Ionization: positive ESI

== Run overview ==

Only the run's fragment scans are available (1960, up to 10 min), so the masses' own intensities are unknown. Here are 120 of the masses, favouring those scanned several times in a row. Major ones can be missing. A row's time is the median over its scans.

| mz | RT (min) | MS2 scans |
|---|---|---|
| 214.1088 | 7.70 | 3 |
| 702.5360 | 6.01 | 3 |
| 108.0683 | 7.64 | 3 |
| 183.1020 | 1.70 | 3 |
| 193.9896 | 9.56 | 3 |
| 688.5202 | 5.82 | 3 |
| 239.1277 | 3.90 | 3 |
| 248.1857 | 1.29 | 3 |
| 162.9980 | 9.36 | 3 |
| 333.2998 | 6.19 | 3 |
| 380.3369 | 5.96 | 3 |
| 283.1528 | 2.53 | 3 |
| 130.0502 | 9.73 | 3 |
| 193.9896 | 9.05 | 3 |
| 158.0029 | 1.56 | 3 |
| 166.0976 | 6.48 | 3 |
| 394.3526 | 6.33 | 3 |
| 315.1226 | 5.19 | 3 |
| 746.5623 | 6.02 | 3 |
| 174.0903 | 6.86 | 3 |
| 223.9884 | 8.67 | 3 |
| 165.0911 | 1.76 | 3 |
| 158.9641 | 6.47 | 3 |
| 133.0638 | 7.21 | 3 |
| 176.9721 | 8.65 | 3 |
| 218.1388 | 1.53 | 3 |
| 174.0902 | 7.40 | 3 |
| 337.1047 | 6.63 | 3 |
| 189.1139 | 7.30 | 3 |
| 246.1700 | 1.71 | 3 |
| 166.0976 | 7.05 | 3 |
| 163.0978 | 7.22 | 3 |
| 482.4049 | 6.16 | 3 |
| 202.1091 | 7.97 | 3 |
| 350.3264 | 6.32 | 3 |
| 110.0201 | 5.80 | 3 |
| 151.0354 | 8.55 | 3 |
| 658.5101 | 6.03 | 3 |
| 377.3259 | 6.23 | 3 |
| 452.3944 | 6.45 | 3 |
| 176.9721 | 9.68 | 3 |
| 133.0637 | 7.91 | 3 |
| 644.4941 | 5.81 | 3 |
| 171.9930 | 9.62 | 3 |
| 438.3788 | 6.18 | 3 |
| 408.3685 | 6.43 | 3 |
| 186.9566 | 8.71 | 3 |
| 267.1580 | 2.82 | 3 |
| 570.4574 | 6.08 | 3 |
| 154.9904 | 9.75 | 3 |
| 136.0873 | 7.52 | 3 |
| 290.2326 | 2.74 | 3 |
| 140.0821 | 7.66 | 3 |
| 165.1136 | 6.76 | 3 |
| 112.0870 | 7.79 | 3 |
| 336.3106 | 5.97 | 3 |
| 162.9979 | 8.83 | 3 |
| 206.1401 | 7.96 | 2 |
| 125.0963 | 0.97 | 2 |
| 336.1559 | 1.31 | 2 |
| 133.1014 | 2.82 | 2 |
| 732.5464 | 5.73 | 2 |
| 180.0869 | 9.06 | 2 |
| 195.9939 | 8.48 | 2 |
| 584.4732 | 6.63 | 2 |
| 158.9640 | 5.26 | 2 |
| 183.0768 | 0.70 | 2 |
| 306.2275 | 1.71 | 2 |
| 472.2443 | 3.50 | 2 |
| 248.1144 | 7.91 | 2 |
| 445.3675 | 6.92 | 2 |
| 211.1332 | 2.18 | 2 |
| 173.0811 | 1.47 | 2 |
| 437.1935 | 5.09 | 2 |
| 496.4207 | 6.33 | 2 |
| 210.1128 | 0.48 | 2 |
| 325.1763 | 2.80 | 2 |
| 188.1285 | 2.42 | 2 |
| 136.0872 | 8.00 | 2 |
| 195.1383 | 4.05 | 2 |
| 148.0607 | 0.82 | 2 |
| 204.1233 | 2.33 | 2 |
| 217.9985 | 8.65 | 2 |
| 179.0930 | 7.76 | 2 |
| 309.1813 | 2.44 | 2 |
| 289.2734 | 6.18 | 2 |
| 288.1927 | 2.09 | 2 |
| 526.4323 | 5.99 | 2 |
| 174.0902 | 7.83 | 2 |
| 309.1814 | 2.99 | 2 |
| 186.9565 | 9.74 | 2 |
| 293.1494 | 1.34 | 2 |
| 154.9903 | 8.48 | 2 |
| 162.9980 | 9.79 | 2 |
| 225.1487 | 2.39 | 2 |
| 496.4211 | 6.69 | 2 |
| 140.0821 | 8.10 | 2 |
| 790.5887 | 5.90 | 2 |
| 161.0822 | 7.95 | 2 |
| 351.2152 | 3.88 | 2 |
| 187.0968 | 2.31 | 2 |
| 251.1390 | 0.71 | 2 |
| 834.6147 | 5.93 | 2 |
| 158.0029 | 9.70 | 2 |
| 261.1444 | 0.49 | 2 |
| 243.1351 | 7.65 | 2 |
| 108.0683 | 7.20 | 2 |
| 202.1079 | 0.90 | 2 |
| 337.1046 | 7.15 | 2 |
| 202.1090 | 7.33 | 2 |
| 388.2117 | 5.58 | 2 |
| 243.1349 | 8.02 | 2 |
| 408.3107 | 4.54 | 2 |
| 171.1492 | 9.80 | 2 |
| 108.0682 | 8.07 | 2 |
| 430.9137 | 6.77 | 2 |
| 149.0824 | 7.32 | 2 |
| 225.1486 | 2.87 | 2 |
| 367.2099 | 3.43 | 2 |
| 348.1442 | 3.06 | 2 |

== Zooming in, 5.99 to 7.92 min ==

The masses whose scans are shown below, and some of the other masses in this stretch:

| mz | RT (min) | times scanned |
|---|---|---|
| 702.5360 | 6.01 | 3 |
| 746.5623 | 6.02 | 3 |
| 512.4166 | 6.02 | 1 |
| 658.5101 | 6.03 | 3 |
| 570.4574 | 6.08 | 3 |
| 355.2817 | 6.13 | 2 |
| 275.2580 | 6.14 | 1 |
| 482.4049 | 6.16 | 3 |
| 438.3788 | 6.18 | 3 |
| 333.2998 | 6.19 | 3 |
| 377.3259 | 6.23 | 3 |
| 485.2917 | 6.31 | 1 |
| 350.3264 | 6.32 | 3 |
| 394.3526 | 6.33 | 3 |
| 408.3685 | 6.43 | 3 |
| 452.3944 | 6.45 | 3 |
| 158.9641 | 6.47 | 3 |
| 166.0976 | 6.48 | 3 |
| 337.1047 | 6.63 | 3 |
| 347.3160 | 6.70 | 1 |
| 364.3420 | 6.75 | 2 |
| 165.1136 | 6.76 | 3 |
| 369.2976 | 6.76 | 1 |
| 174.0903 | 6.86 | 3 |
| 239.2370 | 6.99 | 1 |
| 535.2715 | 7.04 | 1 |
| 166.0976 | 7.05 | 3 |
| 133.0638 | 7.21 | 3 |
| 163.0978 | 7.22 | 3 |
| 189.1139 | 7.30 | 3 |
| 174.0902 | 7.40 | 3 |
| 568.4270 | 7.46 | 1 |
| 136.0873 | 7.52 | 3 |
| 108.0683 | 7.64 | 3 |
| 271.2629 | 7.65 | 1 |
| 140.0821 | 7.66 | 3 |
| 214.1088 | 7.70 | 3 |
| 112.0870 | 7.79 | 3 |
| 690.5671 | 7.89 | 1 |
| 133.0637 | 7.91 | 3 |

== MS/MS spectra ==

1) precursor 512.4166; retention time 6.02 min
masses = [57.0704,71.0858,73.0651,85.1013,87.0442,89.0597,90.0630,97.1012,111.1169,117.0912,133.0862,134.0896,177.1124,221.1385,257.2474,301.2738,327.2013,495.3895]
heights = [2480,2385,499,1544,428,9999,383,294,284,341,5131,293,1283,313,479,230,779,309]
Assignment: [M+NH4]+ of C26H54O8; a weak lead is Dodecylheptaglycol, CCCCCCCCCCCCOCCOCCOCCOCCOCCOCCOCCO or something close to it. Likely class: Organooxygen compounds.
Annotated peaks:
- 57.0704 C4H9+
- 71.0858 C5H11+
- 73.0651 C4H9O+
- 85.1013 C6H13+
- 87.0442 C4H7O2+
- 89.0597 C4H9O2+
- 133.0862 C6H13O3+
- 177.1124 C8H17O4+
- 257.2474 C16H33O2+
- 327.2013 C14H31O8+ (loss of C12H27N)

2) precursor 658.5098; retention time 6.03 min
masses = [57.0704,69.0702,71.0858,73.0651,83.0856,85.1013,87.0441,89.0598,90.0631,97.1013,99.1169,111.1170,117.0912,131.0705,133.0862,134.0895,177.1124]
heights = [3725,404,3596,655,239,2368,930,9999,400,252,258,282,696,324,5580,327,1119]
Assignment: [M+NH4]+ of C33H68O11; a weak lead is C13-Alcohol-10-ethoxylate, CCCCCCCCCCCCCOCCOCCOCCOCCOCCOCCOCCOCCOCCOCCO or something close to it. Likely class: Organooxygen compounds.
Annotated peaks:
- 57.0704 C4H9+
- 69.0702 C5H9+
- 71.0858 C5H11+
- 73.0651 C4H9O+
- 85.1013 C6H13+
- 87.0441 C4H7O2+
- 89.0598 C4H9O2+
- 117.0912 C6H13O2+
- 133.0862 C6H13O3+
- 177.1124 C8H17O4+
Candidates for C33H68O11 [M+NH4]+, with the chance of each:
- C13-Alcohol-10-ethoxylate, CCCCCCCCCCCCCOCCOCCOCCOCCOCCOCCOCCOCCOCCOCCO: 0.38
- CC(C)CCCCCCCCCCOCCOCCOCCOCCOCCOCCOCCOCCOCCOCCO: 0.04
- something else: 0.58

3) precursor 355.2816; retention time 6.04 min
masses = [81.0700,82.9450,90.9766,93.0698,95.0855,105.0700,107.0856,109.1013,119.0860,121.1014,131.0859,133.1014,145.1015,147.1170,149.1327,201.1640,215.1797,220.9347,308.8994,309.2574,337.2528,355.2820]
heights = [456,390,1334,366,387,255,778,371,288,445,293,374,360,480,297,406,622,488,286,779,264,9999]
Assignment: The ion is C19H40NaO4+. This ion alone may not settle the call.

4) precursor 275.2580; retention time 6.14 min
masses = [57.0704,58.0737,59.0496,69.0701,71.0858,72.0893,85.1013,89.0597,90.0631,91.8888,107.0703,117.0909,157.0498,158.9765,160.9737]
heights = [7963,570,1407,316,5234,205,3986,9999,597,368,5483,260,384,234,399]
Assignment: Likely 2-(2-dodecoxyethoxy)ethanol, CCCCCCCCCCCCOCCOCCO or a close isomer (C16H34O3, [M+H]+). Likely class: Organooxygen compounds.
Annotated peaks:
- 57.0704 C4H9+
- 59.0496 C3H7O+
- 71.0858 C5H11+
- 85.1013 C6H13+ (loss of C10H22O3)
- 107.0703 C4H11O3+ (loss of C12H24)

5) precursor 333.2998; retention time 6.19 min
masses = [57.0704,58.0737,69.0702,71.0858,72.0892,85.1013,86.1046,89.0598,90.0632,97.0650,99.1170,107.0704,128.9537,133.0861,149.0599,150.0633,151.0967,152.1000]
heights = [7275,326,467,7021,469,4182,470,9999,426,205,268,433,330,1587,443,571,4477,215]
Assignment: [M+H]+ of C19H40O4; a weak lead is 2-[2-(2-tridecoxyethoxy)ethoxy]ethanol, CCCCCCCCCCCCCOCCOCCOCCO or something close to it. Likely class: Organooxygen compounds.
Annotated peaks:
- 57.0704 C4H9+
- 69.0702 C5H9+
- 71.0858 C5H11+
- 85.1013 C6H13+
- 107.0704 C4H11O3+
- 151.0967 C6H15O4+ (loss of C13H26)

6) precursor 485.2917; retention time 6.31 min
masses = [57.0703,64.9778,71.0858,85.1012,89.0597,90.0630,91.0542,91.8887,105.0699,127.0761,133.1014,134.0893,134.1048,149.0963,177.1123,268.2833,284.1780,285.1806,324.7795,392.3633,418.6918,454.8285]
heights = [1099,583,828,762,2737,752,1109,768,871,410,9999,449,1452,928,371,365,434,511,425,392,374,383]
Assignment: [M+H]+ of C29H40O6; best candidate, uncertain: CCCc1ccc(C2OC(C(O)CO)C3OC(c4ccc(CCC)cc4)OC(CCC)C3O2)cc1. Likely class: Benzene and substituted derivatives.
Annotated peaks:
- 57.0703 C4H9+
- 71.0858 C5H11+
- 85.1012 C6H13+
- 91.0542 C7H7+
- 105.0699 C8H9+
- 127.0761 C7H11O2+
- 133.1014 C10H13+
- 149.0963 C10H13O+
Candidates for C29H40O6 [M+H]+, with the chance of each:
- CCCc1ccc(C2OC(C(O)CO)C3OC(c4ccc(CCC)cc4)OC(CCC)C3O2)cc1: 0.67
- something else: 0.33

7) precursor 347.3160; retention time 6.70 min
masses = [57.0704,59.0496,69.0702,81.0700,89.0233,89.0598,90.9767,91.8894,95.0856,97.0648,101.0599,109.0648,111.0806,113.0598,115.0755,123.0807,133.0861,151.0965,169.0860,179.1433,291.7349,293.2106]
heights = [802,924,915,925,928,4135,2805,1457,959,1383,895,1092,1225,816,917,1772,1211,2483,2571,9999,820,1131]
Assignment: [M+H]+ of C20H42O4; a weak lead is 2-[2-(2-tetradecoxyethoxy)ethoxy]ethanol, CCCCCCCCCCCCCCOCCOCCOCCO or something close to it. Likely class: Organooxygen compounds.
Annotated peaks:
- 57.0704 C4H9+
- 59.0496 C3H7O+
- 69.0702 C5H9+
- 81.0700 C6H9+
- 89.0233 C3H5O3+
- 95.0856 C7H11+
- 97.0648 C6H9O+
- 101.0599 C5H9O2+
- 109.0648 C7H9O+
- 111.0806 C7H11O+
- 113.0598 C6H9O2+
- 115.0755 C6H11O2+
- 123.0807 C8H11O+
- 151.0965 C6H15O4+ (loss of C14H28)
- 179.1433 C12H19O+

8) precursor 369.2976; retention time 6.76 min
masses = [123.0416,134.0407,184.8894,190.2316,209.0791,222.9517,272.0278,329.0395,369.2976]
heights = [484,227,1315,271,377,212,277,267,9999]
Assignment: Appears at about the same time as scan 7, and together they fit one molecule, C20H42O4, as [M+H]+ there and [M+Na]+ here. So this ion is probably C20H42NaO4+.

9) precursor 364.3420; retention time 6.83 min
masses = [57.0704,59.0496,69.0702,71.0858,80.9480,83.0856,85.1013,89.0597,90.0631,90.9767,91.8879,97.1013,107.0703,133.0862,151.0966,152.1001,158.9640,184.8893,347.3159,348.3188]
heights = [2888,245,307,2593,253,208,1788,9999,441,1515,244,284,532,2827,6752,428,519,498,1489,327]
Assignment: Elutes with scan 7, and together they fit one molecule, C20H42O4, as [M+H]+ there and [M+NH4]+ here. [M+NH4]+ of C20H42O4; a weak lead is 2-[2-(2-tetradecoxyethoxy)ethoxy]ethanol, CCCCCCCCCCCCCCOCCOCCOCCO or something close to it.
Annotated peaks:
- 57.0704 C4H9+
- 71.0858 C5H11+
- 85.1013 C6H13+
- 107.0703 C4H11O3+
- 151.0966 C6H15O4+
- 347.3159 C20H43O4+ (loss of NH3)

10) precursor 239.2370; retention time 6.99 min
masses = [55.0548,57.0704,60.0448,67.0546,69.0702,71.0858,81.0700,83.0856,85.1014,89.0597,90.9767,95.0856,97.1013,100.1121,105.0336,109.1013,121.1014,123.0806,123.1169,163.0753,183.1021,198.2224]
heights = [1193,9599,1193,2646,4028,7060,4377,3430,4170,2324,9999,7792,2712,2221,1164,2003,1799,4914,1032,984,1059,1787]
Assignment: The ion is C16H31O+. Likely class: Fatty Acyls.
Annotated peaks:
- 55.0548 C4H7+ (loss of C12H24O)
- 57.0704 C4H9+ (loss of C12H22O)
- 67.0546 C5H7+ (loss of C11H24O)
- 69.0702 C5H9+ (loss of C11H22O)
- 71.0858 C5H11+ (loss of C11H20O)
- 81.0700 C6H9+ (loss of C10H22O)
- 83.0856 C6H11+ (loss of C10H20O)
- 85.1014 C6H13+ (loss of C10H18O)
- 95.0856 C7H11+ (loss of C9H20O)
- 97.1013 C7H13+ (loss of C9H18O)
- 109.1013 C8H13+ (loss of C8H18O)
- 121.1014 C9H13+
- 123.1169 C9H15+ (loss of C7H16O)

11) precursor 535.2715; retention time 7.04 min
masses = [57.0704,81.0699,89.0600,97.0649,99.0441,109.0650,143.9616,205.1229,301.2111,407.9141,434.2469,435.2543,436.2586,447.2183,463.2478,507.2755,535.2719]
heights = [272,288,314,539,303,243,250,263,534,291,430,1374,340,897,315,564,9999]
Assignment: By mass alone: 109.0650 C7H9O+, 99.0441 C5H7O2+, 97.0649 C6H9O+, 89.0600 C4H9O2+, 81.0699 C6H9+, 57.0704 C4H9+.

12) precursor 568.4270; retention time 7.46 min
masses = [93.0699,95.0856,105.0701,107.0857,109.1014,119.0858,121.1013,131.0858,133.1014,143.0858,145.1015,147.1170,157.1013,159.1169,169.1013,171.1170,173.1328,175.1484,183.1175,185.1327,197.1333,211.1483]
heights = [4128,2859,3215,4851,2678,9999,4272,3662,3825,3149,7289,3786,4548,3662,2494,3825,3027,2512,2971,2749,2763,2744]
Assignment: By mass alone: 173.1328 C13H17+, 171.1170 C13H15+, 169.1013 C13H13+, 159.1169 C12H15+, 157.1013 C12H13+, 147.1170 C11H15+, 145.1015 C11H13+, 143.0858 C11H11+, 133.1014 C10H13+, 131.0858 C10H11+, 121.1013 C9H13+, 119.0858 C9H11+, 109.1014 C8H13+, 107.0857 C8H11+, 105.0701 C8H9+, 95.0856 C7H11+, 93.0699 C7H9+. Ranked ion formulas (unconfirmed): C38H54N3O+ 0.09.

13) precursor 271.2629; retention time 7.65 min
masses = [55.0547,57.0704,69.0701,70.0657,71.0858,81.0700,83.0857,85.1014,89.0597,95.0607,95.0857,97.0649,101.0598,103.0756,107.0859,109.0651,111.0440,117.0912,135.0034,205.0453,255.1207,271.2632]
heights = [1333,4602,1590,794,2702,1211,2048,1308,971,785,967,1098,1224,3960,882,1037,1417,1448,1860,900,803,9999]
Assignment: By mass alone: 117.0912 C6H13O2+, 103.0756 C5H11O2+, 101.0598 C5H9O2+, 89.0597 C4H9O2+, 85.1014 C6H13+, 83.0857 C6H11+, 71.0858 C5H11+, 70.0657 C4H8N+, 69.0701 C5H9+, 57.0704 C4H9+, 55.0547 C4H7+.

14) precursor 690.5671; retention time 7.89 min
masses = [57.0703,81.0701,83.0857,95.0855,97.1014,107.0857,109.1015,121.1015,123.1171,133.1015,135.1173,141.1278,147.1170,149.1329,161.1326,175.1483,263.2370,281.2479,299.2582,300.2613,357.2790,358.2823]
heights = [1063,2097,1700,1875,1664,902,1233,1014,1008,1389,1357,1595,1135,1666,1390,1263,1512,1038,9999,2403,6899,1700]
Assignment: C42H76NO6+; most likely C42H72O6 as [M+NH4]+. No structure assigned.
Annotated peaks:
- 57.0703 C4H9+
- 81.0701 C6H9+
- 83.0857 C6H11+
- 95.0855 C7H11+
- 97.1014 C7H13+
- 107.0857 C8H11+
- 109.1015 C8H13+
- 121.1015 C9H13+
- 123.1171 C9H15+
- 133.1015 C10H13+
- 135.1173 C10H15+
- 141.1278 C9H17O+
- 147.1170 C11H15+
- 149.1329 C11H17+
- 161.1326 C12H17+
- 175.1483 C13H19+
- 263.2370 C18H31O+
- 281.2479 C18H33O2+
- 299.2582 C18H35O3+
- 357.2790 C24H37O2+

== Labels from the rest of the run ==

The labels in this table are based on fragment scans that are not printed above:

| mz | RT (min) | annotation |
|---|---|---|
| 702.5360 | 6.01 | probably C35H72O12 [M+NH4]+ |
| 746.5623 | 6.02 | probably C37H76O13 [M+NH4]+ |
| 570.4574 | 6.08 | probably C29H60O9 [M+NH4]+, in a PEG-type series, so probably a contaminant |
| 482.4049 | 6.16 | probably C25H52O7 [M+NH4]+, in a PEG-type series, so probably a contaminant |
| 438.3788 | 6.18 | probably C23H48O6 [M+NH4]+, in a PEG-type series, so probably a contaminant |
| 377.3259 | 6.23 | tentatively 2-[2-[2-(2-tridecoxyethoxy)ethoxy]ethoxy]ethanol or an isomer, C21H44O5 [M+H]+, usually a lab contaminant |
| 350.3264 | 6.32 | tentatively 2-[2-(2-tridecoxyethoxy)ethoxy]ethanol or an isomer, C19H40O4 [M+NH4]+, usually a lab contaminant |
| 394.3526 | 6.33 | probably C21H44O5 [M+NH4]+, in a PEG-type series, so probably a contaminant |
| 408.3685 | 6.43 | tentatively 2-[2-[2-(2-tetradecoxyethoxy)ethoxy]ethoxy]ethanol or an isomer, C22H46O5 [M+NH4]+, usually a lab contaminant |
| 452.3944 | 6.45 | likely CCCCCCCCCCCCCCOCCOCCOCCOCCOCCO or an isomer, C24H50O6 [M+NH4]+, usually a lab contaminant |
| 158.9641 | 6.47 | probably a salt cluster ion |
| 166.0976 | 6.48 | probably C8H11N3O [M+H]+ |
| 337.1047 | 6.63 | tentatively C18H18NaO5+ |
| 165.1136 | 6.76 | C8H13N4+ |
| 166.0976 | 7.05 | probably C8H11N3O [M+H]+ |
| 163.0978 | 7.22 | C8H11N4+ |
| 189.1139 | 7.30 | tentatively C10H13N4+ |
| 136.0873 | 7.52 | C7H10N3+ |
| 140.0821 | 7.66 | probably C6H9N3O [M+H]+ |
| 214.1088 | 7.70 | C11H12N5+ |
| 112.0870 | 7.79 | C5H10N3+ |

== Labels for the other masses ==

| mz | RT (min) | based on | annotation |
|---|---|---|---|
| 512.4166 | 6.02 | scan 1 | tentatively Dodecylheptaglycol or an isomer, C26H54O8 [M+NH4]+, usually a lab contaminant |
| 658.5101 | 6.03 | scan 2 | tentatively C13-Alcohol-10-ethoxylate or an isomer, C33H68O11 [M+NH4]+, usually a lab contaminant |
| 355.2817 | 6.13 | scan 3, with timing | probably [M+Na]+ of the molecule that gives 333.2998 (tentatively 2-[2-(2-tridecoxyethoxy)ethoxy]ethanol or an isomer), usually a lab contaminant |
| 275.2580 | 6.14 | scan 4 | likely 2-(2-dodecoxyethoxy)ethanol or an isomer, C16H34O3 [M+H]+, usually a lab contaminant |
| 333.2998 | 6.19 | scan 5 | tentatively 2-[2-(2-tridecoxyethoxy)ethoxy]ethanol or an isomer, C19H40O4 [M+H]+, usually a lab contaminant |
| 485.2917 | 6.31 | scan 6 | tentatively CCCc1ccc(C2OC(C(O)CO)C3OC(c4ccc(CCC)cc4)OC(CCC)C3O2)cc1, C29H40O6 [M+H]+ |
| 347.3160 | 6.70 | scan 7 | tentatively 2-[2-(2-tetradecoxyethoxy)ethoxy]ethanol or an isomer, C20H42O4 [M+H]+, usually a lab contaminant |
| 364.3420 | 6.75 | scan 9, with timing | probably [M+NH4]+ of the molecule that gives 347.3160 (tentatively 2-[2-(2-tetradecoxyethoxy)ethoxy]ethanol or an isomer), usually a lab contaminant |
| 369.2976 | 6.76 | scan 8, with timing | probably [M+Na]+ of the molecule that gives 347.3160 (tentatively 2-[2-(2-tetradecoxyethoxy)ethoxy]ethanol or an isomer), usually a lab contaminant |
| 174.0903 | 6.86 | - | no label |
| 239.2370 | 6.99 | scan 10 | C16H31O+ |
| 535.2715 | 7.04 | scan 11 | no label |
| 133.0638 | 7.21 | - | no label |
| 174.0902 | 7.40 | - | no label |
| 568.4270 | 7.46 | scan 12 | no label |
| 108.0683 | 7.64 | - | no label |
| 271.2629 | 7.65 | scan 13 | no label |
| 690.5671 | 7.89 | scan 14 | probably C42H72O6 [M+NH4]+ |
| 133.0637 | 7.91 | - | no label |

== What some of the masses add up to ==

- At 6.19 min, 2 masses probably come from one molecule, tentatively 2-[2-(2-tridecoxyethoxy)ethoxy]ethanol or an isomer (C19H40O4), usually a lab contaminant: 333.2998 [M+H]+ and 355.2817 [M+Na]+.
- At 6.70 min, 3 masses probably come from one molecule, tentatively 2-[2-(2-tetradecoxyethoxy)ethoxy]ethanol or an isomer (C20H42O4), usually a lab contaminant: 347.3160 [M+H]+, 369.2976 [M+Na]+ and 364.3420 [M+NH4]+.